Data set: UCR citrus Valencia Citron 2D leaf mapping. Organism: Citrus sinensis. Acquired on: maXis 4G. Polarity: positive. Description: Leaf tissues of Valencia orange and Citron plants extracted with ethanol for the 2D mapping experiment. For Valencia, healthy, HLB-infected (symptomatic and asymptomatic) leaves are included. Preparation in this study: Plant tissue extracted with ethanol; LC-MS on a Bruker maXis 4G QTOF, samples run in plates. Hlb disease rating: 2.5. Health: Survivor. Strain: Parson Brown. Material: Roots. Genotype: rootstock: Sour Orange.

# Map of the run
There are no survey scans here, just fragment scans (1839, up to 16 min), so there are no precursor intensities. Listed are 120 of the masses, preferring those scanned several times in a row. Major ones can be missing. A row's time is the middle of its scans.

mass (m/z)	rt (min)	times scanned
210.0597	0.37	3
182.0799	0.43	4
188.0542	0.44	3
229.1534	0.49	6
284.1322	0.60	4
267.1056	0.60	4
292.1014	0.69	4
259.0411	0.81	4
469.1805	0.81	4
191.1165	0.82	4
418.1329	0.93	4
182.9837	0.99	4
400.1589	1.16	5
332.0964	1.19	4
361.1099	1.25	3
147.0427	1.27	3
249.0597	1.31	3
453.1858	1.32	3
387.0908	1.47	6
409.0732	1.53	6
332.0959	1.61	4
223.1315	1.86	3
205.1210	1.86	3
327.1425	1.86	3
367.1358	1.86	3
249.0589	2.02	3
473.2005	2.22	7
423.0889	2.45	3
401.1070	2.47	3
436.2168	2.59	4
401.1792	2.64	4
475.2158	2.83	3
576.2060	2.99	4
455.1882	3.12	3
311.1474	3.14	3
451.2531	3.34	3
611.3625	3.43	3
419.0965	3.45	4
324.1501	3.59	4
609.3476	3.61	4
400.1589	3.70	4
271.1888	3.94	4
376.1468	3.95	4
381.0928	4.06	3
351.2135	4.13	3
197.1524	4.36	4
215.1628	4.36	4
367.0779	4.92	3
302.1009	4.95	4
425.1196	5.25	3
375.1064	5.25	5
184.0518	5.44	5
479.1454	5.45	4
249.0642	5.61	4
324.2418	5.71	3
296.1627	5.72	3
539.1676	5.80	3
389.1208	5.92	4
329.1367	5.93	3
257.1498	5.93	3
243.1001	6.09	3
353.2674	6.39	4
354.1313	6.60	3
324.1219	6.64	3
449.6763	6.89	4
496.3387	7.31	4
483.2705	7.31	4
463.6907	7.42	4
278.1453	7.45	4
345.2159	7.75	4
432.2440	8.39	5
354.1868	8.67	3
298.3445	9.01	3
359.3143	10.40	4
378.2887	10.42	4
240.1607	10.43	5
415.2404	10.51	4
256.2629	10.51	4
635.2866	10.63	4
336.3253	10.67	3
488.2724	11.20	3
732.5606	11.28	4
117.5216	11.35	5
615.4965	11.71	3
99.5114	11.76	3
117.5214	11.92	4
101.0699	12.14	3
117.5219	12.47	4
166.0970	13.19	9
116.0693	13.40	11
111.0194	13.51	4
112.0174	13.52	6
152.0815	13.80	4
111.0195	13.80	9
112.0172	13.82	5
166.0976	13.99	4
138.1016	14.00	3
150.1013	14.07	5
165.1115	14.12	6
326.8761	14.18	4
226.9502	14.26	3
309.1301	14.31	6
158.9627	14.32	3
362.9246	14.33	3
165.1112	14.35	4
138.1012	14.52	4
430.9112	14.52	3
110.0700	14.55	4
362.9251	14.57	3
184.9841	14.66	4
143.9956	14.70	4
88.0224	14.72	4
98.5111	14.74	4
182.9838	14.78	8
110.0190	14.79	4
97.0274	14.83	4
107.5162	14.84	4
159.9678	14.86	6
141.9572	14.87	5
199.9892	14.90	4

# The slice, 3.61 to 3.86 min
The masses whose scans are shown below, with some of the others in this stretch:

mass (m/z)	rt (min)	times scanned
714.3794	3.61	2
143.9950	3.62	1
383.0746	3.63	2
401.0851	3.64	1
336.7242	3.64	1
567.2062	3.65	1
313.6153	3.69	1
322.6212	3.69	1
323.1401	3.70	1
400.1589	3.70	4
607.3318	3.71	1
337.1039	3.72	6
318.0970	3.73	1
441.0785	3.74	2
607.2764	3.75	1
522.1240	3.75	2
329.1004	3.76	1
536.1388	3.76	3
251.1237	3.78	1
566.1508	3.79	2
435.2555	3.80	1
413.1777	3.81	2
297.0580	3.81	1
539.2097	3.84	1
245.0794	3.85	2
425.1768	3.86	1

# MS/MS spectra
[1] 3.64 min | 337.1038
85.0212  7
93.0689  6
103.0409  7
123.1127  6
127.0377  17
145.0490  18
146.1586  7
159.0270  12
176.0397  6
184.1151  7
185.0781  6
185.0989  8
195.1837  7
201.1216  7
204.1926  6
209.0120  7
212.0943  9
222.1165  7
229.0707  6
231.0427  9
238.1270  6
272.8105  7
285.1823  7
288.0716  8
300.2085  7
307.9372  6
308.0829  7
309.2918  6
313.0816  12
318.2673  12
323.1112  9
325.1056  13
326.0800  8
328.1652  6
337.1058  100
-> Tentative composition C20H17O5+. A better scan would help confirm this.

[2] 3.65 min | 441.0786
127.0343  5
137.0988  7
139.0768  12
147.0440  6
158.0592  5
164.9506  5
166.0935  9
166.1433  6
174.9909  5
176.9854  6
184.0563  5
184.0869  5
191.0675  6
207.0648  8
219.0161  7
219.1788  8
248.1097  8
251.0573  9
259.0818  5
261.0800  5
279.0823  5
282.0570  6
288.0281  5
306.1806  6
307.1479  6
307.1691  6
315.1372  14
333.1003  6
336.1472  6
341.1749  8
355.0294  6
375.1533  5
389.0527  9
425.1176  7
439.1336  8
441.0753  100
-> Composition C20H18NaO10+; not identified further. Another ion of the same compound would help confirm this.

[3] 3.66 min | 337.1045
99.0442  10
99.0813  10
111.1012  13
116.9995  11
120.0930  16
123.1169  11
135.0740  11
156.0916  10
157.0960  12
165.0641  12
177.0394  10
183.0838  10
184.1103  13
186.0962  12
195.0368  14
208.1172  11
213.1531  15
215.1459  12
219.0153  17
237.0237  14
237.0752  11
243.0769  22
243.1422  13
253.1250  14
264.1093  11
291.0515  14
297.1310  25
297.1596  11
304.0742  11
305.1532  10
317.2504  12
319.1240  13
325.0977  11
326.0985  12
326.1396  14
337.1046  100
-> Tentative composition C20H17O5+. A better scan would help confirm this. Some main peaks are unassigned, so the spectrum may be mixed.

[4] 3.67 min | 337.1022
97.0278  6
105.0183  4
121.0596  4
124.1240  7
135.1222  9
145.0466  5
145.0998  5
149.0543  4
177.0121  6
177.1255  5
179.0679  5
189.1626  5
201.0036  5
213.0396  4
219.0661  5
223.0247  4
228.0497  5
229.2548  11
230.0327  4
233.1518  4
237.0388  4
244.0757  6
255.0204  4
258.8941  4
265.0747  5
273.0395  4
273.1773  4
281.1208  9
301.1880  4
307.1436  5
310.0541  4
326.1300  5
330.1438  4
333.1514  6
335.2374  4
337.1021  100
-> Tentative composition C18H18NaO5+. Another ion of the same compound would help confirm this.

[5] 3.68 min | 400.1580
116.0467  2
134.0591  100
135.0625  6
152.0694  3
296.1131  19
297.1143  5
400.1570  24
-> Tentative composition C18H26NO9+. Confidence 0.58.
Candidates for C18H25NO9 [M+H]+, with the chance of each: CNc1ccccc1C(=O)OCC1OC(OC(C)(C)C(=O)O)C(O)C(O)C1O (in silico) (0.11); something else (0.89)

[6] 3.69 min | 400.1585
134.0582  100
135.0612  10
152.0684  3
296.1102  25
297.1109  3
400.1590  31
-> Tentative composition C18H26NO9+. Confidence 0.58.
Candidates for C18H25NO9 [M+H]+, with the chance of each: CNc1ccccc1C(=O)OCC1OC(OC(C)(C)C(=O)O)C(O)C(O)C1O (in silico) (0.11); something else (0.89)

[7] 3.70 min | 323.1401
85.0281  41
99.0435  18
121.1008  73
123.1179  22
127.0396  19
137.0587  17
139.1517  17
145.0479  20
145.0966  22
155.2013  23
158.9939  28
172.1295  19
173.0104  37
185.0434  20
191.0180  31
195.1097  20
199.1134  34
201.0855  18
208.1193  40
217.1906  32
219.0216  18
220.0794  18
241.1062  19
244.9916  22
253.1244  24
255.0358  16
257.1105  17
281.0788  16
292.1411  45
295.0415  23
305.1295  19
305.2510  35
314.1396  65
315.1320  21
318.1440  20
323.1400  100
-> Neutral losses: H2O to 305.1295. By mass alone: 121.1008 C9H13+, 85.0281 C4H5O2+.

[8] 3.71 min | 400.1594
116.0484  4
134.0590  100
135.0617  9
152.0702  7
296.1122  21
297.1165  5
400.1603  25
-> Tentative composition C18H26NO9+. Confidence 0.58.
Candidates for C18H25NO9 [M+H]+, with the chance of each: CNc1ccccc1C(=O)OCC1OC(OC(C)(C)C(=O)O)C(O)C(O)C1O (in silico) (0.11); something else (0.89)

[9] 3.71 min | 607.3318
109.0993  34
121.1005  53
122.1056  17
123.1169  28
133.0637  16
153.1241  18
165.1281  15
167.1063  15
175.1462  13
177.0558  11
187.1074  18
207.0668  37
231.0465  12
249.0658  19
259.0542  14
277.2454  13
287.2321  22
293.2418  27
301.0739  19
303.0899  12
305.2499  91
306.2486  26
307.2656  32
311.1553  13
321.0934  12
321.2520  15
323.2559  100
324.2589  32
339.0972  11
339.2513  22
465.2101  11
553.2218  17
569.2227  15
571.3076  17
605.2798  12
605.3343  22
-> Neutral losses: 2 H2O to 571.3076. By mass alone: 123.1169 C9H15+, 121.1005 C9H13+.

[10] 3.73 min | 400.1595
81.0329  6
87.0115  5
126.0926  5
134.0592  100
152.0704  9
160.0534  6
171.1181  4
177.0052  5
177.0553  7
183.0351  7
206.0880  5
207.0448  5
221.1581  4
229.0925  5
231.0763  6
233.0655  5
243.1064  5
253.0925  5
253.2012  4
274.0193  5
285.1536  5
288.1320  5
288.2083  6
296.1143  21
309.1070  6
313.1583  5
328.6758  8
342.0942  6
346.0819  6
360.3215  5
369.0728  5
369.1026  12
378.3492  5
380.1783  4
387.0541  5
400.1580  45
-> Tentative composition C18H26NO9+. A better scan would help confirm this. Confidence 0.83.

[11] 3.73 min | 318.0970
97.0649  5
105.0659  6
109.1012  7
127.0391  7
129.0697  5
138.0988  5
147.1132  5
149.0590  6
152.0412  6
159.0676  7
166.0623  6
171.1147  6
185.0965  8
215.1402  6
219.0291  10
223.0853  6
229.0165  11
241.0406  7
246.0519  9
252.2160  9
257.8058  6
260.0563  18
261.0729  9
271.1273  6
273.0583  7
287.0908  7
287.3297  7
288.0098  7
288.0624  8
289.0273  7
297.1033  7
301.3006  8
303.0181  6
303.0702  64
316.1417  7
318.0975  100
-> Tentative composition C16H16NO6+. A better scan would help confirm this. Confidence 0.79.

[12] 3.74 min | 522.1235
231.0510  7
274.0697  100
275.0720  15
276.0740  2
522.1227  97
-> Tentative formulas, best first: C23H24NO13+ 0.44.

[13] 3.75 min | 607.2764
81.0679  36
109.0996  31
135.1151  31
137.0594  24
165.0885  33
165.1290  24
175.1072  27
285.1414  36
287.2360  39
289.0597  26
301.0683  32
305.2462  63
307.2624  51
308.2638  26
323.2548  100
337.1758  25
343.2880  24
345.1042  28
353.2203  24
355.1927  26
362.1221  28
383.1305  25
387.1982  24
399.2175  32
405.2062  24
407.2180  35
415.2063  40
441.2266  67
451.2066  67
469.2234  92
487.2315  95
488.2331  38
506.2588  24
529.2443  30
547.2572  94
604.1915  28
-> Tentative composition C31H43O12+. A better scan would help confirm this. Confidence 0.79.

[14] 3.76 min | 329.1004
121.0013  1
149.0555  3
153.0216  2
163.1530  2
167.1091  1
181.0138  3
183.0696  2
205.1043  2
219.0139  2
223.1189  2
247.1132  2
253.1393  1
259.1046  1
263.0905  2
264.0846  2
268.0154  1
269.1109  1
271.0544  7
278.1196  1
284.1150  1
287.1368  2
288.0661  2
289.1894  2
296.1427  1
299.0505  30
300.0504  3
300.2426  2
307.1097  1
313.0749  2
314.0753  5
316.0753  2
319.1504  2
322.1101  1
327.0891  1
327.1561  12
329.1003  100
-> C18H17O6+; most likely C18H16O6 as [M+H]+. No structure assigned. Confidence 0.83. Class: Flavonoids.

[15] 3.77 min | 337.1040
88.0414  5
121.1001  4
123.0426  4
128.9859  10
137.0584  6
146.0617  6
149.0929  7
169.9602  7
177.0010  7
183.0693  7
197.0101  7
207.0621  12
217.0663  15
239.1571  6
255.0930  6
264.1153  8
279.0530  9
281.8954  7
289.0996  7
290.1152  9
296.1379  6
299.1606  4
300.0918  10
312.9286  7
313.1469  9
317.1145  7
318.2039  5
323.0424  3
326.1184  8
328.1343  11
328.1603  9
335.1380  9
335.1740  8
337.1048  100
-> Tentative composition C20H17O5+. A better scan would help confirm this.

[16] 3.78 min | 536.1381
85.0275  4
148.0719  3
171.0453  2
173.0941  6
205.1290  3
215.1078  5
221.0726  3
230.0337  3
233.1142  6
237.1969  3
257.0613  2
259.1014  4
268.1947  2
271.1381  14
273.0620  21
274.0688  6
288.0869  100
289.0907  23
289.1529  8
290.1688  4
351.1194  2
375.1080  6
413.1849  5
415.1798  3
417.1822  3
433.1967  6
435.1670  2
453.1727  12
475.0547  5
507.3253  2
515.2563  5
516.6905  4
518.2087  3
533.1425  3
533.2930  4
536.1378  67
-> Composition C24H26NO13+; not identified further. A better scan would help confirm this.

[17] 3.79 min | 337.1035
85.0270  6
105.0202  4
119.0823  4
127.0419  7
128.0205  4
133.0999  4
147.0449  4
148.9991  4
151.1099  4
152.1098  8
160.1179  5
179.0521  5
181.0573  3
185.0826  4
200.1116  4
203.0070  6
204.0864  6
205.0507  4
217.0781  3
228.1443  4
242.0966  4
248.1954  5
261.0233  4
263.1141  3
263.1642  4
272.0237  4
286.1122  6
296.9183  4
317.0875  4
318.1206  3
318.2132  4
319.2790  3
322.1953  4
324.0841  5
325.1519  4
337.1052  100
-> Tentative composition C20H17O5+. A better scan would help confirm this.

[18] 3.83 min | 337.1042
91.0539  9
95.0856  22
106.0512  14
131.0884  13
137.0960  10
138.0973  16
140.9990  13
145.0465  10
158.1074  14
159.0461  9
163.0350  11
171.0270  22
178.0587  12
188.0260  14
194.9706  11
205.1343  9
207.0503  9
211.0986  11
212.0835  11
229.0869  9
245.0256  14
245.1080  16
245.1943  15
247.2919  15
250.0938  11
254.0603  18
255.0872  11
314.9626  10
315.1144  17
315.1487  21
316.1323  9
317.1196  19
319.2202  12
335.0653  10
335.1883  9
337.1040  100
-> Tentative composition C20H17O5+. A better scan would help confirm this. Some main peaks are unassigned, so the spectrum may be mixed.

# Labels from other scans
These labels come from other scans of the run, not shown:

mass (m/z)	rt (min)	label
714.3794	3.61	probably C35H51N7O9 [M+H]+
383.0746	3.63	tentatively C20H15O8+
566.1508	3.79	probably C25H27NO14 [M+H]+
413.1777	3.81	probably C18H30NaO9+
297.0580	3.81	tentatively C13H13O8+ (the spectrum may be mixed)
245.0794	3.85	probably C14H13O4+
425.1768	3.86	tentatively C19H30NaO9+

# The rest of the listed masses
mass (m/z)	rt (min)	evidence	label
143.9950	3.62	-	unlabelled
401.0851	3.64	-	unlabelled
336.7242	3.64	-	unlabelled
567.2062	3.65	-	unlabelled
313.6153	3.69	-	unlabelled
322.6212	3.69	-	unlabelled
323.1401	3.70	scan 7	unlabelled
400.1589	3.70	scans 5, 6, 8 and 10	tentatively C18H26NO9+
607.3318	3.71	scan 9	unlabelled
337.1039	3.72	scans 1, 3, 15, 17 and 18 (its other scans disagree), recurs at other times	tentatively C20H17O5+ (perhaps background, or a peak's tail)
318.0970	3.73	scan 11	tentatively C16H16NO6+
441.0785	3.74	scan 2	probably C20H18NaO10+
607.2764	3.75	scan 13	tentatively C31H43O12+
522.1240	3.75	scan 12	unlabelled
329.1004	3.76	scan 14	probably C18H16O6 [M+H]+
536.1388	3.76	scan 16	probably C24H26NO13+
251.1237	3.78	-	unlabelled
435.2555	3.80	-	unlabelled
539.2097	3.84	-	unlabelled